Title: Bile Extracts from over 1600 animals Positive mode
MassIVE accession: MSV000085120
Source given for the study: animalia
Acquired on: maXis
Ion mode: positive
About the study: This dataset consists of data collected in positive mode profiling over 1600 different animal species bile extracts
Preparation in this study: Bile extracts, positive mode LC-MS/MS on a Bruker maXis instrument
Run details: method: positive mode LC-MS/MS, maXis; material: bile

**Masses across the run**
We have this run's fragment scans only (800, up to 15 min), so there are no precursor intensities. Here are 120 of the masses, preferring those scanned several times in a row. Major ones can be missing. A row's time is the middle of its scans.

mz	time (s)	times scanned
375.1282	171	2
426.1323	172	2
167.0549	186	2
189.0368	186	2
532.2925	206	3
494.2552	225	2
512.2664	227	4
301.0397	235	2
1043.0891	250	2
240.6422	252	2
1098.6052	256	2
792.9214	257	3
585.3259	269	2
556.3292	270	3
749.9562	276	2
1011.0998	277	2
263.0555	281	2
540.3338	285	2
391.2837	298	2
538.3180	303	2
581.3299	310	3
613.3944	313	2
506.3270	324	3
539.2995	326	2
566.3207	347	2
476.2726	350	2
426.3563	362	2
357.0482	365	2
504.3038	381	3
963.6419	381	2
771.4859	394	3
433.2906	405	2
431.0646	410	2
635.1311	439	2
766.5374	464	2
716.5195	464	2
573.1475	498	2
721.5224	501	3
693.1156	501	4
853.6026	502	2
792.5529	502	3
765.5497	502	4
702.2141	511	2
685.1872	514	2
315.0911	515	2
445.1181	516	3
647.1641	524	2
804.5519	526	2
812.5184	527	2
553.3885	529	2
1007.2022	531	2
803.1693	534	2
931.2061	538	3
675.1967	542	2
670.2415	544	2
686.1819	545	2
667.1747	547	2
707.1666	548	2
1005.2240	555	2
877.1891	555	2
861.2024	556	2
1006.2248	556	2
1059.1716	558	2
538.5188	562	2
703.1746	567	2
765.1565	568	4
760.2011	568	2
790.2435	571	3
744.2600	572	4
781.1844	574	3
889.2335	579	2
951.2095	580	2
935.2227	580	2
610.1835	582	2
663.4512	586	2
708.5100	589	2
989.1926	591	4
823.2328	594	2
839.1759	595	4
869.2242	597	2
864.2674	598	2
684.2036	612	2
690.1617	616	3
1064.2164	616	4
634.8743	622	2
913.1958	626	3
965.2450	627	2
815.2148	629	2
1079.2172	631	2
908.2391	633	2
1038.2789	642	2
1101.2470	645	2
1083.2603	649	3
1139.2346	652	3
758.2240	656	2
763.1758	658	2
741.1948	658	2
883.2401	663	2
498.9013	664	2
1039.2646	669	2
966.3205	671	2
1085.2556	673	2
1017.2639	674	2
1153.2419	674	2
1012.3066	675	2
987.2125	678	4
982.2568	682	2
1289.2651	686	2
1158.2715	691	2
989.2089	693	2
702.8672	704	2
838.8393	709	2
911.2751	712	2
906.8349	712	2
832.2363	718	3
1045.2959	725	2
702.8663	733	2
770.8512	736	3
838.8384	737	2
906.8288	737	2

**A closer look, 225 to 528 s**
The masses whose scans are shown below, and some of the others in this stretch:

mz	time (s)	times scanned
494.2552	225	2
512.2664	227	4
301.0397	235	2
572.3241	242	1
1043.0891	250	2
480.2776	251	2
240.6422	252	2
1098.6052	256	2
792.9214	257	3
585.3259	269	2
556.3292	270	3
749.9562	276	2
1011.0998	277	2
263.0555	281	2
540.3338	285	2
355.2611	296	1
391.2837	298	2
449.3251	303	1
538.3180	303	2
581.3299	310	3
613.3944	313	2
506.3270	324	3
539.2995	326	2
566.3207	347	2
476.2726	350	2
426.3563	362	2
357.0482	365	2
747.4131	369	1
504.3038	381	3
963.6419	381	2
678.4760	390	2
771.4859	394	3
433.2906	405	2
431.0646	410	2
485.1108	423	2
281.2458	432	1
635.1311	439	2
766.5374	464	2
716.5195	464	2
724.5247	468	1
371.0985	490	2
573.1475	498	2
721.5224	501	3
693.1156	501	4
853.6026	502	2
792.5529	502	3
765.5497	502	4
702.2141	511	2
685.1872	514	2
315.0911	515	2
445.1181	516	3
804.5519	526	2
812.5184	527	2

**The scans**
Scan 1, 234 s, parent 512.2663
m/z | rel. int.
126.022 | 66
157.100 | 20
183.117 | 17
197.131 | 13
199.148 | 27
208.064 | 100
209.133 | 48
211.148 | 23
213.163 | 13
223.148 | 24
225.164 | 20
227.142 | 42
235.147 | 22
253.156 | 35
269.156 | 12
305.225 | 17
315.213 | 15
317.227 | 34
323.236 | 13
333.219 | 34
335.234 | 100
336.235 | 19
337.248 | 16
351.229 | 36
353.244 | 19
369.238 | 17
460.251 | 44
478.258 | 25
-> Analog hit: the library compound | CC(CCC(=O)NCCS(=O)(=O)O)C1CCC2C3C(O)CC4CC(=O)CCC4(C)C3CC(O)C12C | [M+H]+ | delta -2.0157 | -H2. So [M+H]+ of C26H41NO7S. The scaffold is a hypothesis.
Peak assignments:
- 126.022 = C2H8NO3S+
- 157.100 = C12H13+
- 183.117 = C14H15+
- 197.131 = C15H17+
- 199.148 = C15H19+
- 208.064 = C7H14NO4S+
- 209.133 = C16H17+
- 211.148 = C16H19+
- 223.148 = C17H19+
- 225.164 = C17H21+
- 227.142 = C16H19O+
- 235.147 = C18H19+
- 253.156 = C18H21O+
- 333.219 = C24H29O+
- 335.234 = C24H31O+
- 351.229 = C24H31O2+
- 353.244 = C24H33O2+

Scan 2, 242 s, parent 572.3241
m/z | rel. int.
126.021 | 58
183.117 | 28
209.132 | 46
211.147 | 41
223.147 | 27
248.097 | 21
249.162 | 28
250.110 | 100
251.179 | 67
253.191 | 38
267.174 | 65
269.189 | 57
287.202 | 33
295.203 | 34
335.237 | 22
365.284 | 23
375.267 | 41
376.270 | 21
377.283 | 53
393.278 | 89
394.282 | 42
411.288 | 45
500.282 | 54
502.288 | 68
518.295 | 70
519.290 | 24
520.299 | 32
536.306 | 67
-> The ion is C29H50NO8S+.
Peak assignments:
- 126.021 = C2H8NO3S+
- 183.117 = C14H15+
- 209.132 = C16H17+
- 211.147 = C16H19+
- 223.147 = C17H19+
- 249.162 = C19H21+
- 250.110 = C10H20NO4S+
- 251.179 = C19H23+
- 267.174 = C19H23O+
- 269.189 = C19H25O+
- 287.202 = C16H31O2S+
- 295.203 = C21H27O+
- 335.237 = C21H35OS+
- 375.267 = C27H35O+
- 376.270 = C19H38NO6+
- 500.282 = C29H42NO4S+
- 518.295 = C29H44NO5S+ (3 H2O lost)
- 536.306 = C29H46NO6S+ (2 H2O lost)

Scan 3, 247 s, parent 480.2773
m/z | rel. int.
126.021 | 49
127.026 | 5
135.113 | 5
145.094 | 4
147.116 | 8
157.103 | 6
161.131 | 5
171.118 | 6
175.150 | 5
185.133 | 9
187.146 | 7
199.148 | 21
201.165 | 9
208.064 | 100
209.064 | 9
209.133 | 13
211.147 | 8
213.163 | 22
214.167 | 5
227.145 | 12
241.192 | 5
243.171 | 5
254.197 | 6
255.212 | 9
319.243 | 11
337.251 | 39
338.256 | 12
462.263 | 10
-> The ion is C26H42NO5S+.
Peak assignments:
- 126.021 = C2H8NO3S+
- 147.116 = C11H15+
- 157.103 = C9H17S+
- 161.131 = C12H17+
- 171.118 = C13H15+
- 175.150 = C10H23S+
- 185.133 = C14H17+
- 187.146 = C14H19+
- 199.148 = C15H19+
- 201.165 = C15H21+
- 208.064 = C7H14NO4S+
- 209.064 = C11H13O2S+
- 211.147 = C16H19+
- 213.163 = C16H21+
- 227.145 = C13H23OS+
- 337.251 = C24H33O+
- 462.263 = C26H40NO4S+ (H2O lost)

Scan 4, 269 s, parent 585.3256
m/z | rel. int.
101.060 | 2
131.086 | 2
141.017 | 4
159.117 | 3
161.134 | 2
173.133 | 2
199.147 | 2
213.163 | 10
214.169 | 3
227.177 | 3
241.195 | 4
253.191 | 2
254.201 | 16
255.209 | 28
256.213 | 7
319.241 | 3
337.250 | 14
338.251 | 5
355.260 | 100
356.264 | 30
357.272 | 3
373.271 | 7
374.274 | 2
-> C30H48O11, seen as [M+H]+. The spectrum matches Cholic acid glucuronide, CC(CCC(=O)O)C1CCC2C3C(O)CC4CC(OC5OC(C(=O)O)C(O)C(O)C5O)CCC4(C)C3CC(O)C12C (MSI level 2). Isomers are not excluded.
Peak assignments:
- 141.017 = C6H5O4+
- 159.117 = C12H15+
- 173.133 = C13H17+
- 199.147 = C15H19+
- 213.163 = C16H21+
- 227.177 = C17H23+
- 241.195 = C18H25+
- 255.209 = C19H27+
- 319.241 = C24H31+
- 355.260 = C24H35O2+
- 373.271 = C24H37O3+

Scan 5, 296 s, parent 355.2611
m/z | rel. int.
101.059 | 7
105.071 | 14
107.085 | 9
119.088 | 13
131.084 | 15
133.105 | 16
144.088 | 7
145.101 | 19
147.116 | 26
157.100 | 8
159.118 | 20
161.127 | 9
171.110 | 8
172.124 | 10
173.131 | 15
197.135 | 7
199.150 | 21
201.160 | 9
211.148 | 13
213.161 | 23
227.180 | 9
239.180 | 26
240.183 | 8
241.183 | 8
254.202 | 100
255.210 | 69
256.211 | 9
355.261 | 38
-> C24H35O2+; most likely C24H38O4 as [M+H-2H2O]+. No structure assigned.
Possible structures for C24H38O4 [M+H-2H2O]+ (probability):
- CC(CCC(=O)O)C1C=CC2C3C(O)CC4CC(O)CCC4(C)C3CCC12C (in silico), p=13%
- Apocholic acid, CC(CCC(=O)O)C1CCC2=C3CCC4CC(O)CCC4(C)C3CC(O)C21C, p=6%
- 7alpha,12alpha-Dihydroxy-5beta-chol-3-en-24-oic Acid, CC(CCC(=O)O)C1CCC2C3C(O)CC4C=CCCC4(C)C3CC(O)C12C, p=3%
- CC(CCC(=O)O)C1C2CCC3C4C(O)CC5CC(O)CCC5(C)C4CCC321, p=3%
- none of these, p=75%
Peak assignments:
- 101.059 = C5H9O2+
- 107.085 = C8H11+
- 131.084 = C10H11+
- 145.101 = C11H13+
- 147.116 = C11H15+
- 157.100 = C12H13+
- 173.131 = C13H17+
- 211.148 = C16H19+
- 227.180 = C17H23+
- 239.180 = C18H23+
- 255.210 = C19H27+
- 355.261 = C24H35O2+ precursor

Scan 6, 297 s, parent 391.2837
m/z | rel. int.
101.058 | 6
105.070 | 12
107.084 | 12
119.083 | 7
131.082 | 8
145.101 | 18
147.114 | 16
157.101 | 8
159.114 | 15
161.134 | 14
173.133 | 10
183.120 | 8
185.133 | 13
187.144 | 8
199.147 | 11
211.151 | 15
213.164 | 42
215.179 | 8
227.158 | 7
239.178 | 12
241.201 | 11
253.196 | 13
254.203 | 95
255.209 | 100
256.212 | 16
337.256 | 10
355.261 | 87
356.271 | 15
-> Appears at about the same time as scan 5, and the two masses fit one molecule, C24H38O4, as [M+H-2H2O]+ there and [M+H]+ here. Without that clue: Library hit: CC(CCC(=O)O)C1C(O)CC2C3C(O)CC4CC(O)CCC4(C)C3CCC21C; C24H40O5; [M+H-H2O]+.
Peak assignments:
- 101.058 = C5H9O2+ (*C(C)CCC(=O)O)
- 105.070 = C8H9+
- 107.084 = C8H11+
- 145.101 = C11H13+
- 157.101 = C12H13+
- 173.133 = C13H17+
- 185.133 = C14H17+
- 199.147 = C15H19+
- 213.164 = C16H21+
- 215.179 = C16H23+
- 255.209 = C19H27+
- 355.261 = C24H35O2+ (2 H2O lost)

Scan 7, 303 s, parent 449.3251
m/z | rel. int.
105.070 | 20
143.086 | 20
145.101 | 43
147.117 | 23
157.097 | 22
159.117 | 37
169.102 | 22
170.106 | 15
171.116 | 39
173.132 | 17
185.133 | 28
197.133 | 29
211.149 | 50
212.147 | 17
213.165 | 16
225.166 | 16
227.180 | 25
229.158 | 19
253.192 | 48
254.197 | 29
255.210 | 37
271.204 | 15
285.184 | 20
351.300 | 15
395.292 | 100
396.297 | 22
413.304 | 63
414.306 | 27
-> The ion is C27H45O5+.
Possible structures (probability):
- CC(CCCC(C)C1C(O)CC2C3C(O)CC4CC(O)CCC4(C)C3CC(O)C21C)C(=O)O as [M+H-H2O]+, p=17%
- C=CCC1C(O)C2C(CC(O)C3(C)C(C(C)CCC(=O)O)CCC23)C2(C)CCC(O)CC12 as [M+H]+, p=4%
- none of these, p=79%
Peak assignments:
- 105.070 = C8H9+
- 145.101 = C11H13+
- 147.117 = C11H15+
- 159.117 = C12H15+
- 169.102 = C13H13+
- 171.116 = C13H15+
- 173.132 = C13H17+
- 185.133 = C14H17+
- 197.133 = C15H17+
- 227.180 = C17H23+
- 229.158 = C16H21O+
- 255.210 = C19H27+
- 271.204 = C19H27O+
- 395.292 = C27H39O2+ (3 H2O lost)
- 413.304 = C27H41O3+ (2 H2O lost)

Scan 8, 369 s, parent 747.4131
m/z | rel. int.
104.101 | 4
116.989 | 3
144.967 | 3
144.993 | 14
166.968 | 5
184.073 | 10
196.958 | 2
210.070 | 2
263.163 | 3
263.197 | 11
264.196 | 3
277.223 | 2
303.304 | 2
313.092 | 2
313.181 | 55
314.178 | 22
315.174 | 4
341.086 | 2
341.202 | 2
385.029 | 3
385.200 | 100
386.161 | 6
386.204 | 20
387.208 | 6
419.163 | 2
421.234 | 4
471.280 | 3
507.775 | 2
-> Best ion formula, uncertain: C36H68NaO10S2+.
Peak assignments:
- 144.993 = C3H6NaO3S+
- 263.197 = C15H28NaO2+

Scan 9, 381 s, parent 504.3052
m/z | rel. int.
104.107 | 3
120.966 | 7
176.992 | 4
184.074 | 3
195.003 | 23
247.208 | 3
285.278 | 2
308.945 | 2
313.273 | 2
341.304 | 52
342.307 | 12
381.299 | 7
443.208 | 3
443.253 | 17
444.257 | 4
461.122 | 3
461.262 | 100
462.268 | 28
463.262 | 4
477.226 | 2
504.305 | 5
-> [M+Na]+ of C23H48NO7P. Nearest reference: LPE 18:0; the fit is partial. The spectrum gives chain length, not branching or attachment site.
Peak assignments:
- 176.992 = C3H7NaO5P+
- 341.304 = C21H41O3+
- 443.253 = C21H41NaO6P+ (C2H7NO lost)
- 461.262 = C21H43NaO7P+ (C2H5N lost)
- 504.305 = C23H48NNaO7P+ precursor

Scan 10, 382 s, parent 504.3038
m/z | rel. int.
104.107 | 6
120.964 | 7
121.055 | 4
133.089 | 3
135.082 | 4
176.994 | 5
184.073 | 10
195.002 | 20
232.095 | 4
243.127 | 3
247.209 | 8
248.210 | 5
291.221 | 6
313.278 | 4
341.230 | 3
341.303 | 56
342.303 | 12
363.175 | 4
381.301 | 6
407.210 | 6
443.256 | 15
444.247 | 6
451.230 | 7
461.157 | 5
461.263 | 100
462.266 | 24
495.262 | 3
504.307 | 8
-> Tentative: LPE 18:0 (C23H48NO7P, [M+Na]+).
Peak assignments:
- 195.002 = C3H9NaO6P+
- 341.303 = C21H41O3+
- 461.263 = C21H43NaO7P+ (C2H5N lost)
- 504.307 = C23H48NNaO7P+ precursor

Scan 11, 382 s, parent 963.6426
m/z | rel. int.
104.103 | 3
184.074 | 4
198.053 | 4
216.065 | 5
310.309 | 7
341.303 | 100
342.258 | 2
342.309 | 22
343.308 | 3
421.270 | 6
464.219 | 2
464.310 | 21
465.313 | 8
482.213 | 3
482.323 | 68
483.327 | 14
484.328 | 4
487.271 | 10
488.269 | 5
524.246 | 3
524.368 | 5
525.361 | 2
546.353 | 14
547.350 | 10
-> Comes out with scan 9, and together they fit one molecule, C23H48NO7P, as [M+Na]+ there and [2M+H]+ here. The ion is then C46H97N2O14P2+.
Peak assignments:
- 216.065 = C12H10NO3+
- 310.309 = C20H40NO+
- 341.303 = C21H41O3+

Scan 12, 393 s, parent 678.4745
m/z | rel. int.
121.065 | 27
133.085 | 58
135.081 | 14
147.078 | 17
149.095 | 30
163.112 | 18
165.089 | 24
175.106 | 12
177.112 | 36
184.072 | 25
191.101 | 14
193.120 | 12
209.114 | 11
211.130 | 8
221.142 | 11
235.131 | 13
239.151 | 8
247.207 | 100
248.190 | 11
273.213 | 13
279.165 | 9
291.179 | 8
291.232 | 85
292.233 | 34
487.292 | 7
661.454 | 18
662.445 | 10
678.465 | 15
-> [M+NH4]+ of C35H64O11; a weak lead is CCCCCCCCCc1ccc(OCCOCCOCCOCCOCCOCCOCCOCCOCCOCCO)cc1 or something close to it. This scan alone may not settle the call.
Possible structures for C35H64O11 [M+NH4]+ (probability):
- CCCCCCCCCc1ccc(OCCOCCOCCOCCOCCOCCOCCOCCOCCOCCO)cc1, p=37%
- CCCCCCCCCc1ccccc1OCCOCCOCCOCCOCCOCCOCCOCCOCCOCCO, p=7%
- none of these, p=56%
Peak assignments:
- 121.065 = C8H9O+
- 133.085 = C6H13O3+
- 135.081 = C9H11O+
- 149.095 = C10H13O+
- 163.112 = C11H15O+
- 165.089 = C10H13O2+
- 177.112 = C8H17O4+
- 193.120 = C12H17O2+
- 235.131 = C14H19O3+
- 247.207 = C17H27O+
- 291.179 = C14H27O6+
- 291.232 = C19H31O2+
- 661.454 = C35H65O11+ (NH3 lost)
- 662.445 = C34H64NO11+ (CH4 lost)

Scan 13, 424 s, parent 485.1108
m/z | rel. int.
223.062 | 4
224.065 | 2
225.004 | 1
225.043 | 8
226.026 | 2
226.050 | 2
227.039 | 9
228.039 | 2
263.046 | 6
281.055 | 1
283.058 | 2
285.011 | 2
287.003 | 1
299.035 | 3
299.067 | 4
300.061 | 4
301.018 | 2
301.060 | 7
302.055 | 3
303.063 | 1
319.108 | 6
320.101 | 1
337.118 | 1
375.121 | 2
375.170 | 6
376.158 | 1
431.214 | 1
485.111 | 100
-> Likely siloxane background ion.

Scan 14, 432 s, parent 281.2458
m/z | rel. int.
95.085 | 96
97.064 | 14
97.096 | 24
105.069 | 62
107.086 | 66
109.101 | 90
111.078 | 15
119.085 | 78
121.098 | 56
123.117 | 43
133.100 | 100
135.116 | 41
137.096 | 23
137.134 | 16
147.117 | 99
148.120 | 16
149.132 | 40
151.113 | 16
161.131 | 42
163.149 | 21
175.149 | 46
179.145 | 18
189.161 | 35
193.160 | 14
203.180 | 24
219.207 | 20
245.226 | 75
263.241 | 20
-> The ion is C18H33O2+.
Peak assignments:
- 95.085 = C7H11+
- 97.064 = C6H9O+
- 105.069 = C8H9+
- 107.086 = C8H11+
- 109.101 = C8H13+
- 119.085 = C9H11+
- 123.117 = C9H15+
- 133.100 = C10H13+
- 135.116 = C10H15+
- 137.096 = C9H13O+
- 147.117 = C11H15+
- 149.132 = C11H17+
- 193.160 = C13H21O+ (C5H12O lost)
- 203.180 = C15H23+
- 245.226 = C18H29+ (2 H2O lost)

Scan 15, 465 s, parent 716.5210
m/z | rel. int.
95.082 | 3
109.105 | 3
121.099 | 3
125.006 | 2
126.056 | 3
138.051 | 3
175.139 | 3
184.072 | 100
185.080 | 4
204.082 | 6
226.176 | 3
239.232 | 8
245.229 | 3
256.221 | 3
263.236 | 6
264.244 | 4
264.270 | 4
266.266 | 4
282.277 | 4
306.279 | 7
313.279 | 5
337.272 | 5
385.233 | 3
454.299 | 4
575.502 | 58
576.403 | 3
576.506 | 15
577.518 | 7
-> The ion is C39H75NO8P+.
Peak assignments:
- 184.072 = C5H15NO4P+
- 263.236 = C18H31O+
- 306.279 = C20H36NO+
- 337.272 = C21H37O3+
- 575.502 = C37H67O4+
- 577.518 = C37H69O4+

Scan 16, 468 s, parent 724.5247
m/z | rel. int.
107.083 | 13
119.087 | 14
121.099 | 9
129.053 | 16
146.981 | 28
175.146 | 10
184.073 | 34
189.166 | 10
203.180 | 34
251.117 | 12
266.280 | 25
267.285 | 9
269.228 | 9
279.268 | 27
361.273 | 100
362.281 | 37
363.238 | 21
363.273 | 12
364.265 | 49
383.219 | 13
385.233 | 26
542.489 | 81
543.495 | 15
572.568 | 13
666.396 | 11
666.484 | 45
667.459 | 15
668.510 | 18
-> The ion is C41H75NO7P+.
Peak assignments:
- 121.099 = C9H13+
- 129.053 = C6H9O3+
- 175.146 = C13H19+
- 184.073 = C5H15NO4P+
- 203.180 = C15H23+
- 279.268 = C19H35O+
- 361.273 = C23H37O3+
- 364.265 = C25H34NO+
- 542.489 = C36H64NO2+
- 666.484 = C38H69NO6P+ (C3H6O lost)

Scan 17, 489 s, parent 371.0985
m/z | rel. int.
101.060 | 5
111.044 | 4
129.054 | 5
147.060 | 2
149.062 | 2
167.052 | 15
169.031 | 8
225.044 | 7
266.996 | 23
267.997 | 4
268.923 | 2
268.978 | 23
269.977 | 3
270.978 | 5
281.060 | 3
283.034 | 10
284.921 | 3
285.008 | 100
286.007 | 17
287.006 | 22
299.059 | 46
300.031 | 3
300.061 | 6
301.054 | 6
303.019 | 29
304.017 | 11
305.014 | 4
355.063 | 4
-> Likely siloxane background ion.

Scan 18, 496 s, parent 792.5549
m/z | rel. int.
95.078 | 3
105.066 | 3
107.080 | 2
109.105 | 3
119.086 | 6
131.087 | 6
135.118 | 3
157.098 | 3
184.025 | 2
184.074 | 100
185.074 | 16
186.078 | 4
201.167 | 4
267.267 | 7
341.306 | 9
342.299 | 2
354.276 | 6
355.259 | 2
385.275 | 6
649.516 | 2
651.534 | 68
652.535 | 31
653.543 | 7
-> The ion is C45H79NO8P+.
Peak assignments:
- 119.086 = C9H11+
- 267.267 = C18H35O+
- 341.306 = C21H41O3+
- 651.534 = C43H71O4+

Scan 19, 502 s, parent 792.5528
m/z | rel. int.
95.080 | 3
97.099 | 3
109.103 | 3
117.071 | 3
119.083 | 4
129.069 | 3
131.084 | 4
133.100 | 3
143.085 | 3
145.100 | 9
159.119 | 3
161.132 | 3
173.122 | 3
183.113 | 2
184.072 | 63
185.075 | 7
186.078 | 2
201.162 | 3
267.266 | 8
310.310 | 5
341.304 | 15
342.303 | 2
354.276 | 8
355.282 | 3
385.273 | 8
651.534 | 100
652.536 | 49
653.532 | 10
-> The ion is C45H79NO8P+.
Peak assignments:
- 131.084 = C10H11+
- 145.100 = C11H13+
- 184.072 = C5H15NO4P+
- 267.266 = C18H35O+
- 310.310 = C20H40NO+
- 341.304 = C21H41O3+
- 651.534 = C43H71O4+

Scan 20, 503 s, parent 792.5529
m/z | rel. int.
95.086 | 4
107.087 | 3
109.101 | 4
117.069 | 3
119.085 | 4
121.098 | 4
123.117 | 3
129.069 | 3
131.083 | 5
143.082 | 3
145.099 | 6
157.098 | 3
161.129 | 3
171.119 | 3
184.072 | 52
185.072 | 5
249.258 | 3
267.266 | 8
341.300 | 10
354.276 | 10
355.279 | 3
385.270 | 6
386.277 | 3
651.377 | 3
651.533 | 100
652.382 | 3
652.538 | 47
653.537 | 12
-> The ion is C45H79NO8P+. Class: Glycerophospholipids.
Peak assignments:
- 109.101 = C8H13+
- 145.099 = C11H13+
- 184.072 = C5H15NO4P+
- 267.266 = C18H35O+
- 651.533 = C43H71O4+

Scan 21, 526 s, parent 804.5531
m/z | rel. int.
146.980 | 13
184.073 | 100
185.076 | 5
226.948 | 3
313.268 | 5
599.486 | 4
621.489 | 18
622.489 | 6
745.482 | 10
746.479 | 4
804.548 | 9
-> [M+H]+ of PC 38:7, C46H78NO8P.
Peak assignments:
- 184.073 = C5H15NO4P+
- 622.489 = C37H69NO4P+
- 745.482 = C43H70O8P+ (C3H9N lost)
- 804.548 = C46H79NO8P+ precursor

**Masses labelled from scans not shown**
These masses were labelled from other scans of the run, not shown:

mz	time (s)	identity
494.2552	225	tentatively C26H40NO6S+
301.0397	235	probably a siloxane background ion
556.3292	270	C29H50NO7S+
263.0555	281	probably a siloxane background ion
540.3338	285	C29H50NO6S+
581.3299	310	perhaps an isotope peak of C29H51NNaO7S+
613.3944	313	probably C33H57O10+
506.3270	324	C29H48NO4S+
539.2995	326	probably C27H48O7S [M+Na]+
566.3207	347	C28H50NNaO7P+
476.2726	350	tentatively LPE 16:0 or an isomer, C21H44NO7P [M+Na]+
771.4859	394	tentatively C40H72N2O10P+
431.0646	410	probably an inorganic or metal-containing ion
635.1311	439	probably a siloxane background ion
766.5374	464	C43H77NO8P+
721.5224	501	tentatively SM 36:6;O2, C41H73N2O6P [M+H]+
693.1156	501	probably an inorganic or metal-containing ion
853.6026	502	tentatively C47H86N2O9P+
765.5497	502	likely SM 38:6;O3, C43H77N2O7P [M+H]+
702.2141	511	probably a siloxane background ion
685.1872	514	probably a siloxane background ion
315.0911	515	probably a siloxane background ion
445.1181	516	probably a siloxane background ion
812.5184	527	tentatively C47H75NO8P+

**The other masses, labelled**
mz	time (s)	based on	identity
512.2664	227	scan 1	probably C26H41NO7S [M+H]+
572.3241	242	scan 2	C29H50NO8S+
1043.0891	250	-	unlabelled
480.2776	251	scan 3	C26H42NO5S+
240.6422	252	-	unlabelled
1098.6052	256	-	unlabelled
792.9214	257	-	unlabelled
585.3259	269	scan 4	putatively Cholic acid glucuronide or an isomer, C30H48O11 [M+H]+
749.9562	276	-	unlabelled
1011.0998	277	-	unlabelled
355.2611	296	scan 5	probably C24H38O4 [M+H-2H2O]+
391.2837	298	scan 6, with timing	putatively CC(CCC(=O)O)C1C(O)CC2C3C(O)CC4CC(O)CCC4(C)C3CCC21C, C24H40O5 [M+H-H2O]+, though it may just be [M+H]+ of the molecule that gives 355.2611 (C24H38O4)
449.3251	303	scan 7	C27H45O5+
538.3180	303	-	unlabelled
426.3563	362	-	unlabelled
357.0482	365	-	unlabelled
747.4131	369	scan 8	tentatively C36H68NaO10S2+
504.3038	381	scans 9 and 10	tentatively LPE 18:0 or an isomer, C23H48NO7P [M+Na]+
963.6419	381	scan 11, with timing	probably [2M+H]+ of the molecule that gives 504.3038 (tentatively LPE 18:0 or an isomer)
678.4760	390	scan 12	tentatively CCCCCCCCCc1ccc(OCCOCCOCCOCCOCCOCCOCCOCCOCCOCCO)cc1 or an isomer, C35H64O11 [M+NH4]+, usually a lab contaminant
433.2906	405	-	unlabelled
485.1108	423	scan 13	probably a siloxane background ion
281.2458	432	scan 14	C18H33O2+
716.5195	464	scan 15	C39H75NO8P+
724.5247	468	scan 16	C41H75NO7P+
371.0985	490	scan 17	probably a siloxane background ion
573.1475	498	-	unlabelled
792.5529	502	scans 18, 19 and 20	C45H79NO8P+
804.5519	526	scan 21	PC 38:7, C46H78NO8P [M+H]+

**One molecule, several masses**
- At 381 s, 2 masses probably come from one molecule, tentatively LPE 18:0 or an isomer (C23H48NO7P): 504.3038 [M+Na]+ and 963.6419 [2M+H]+.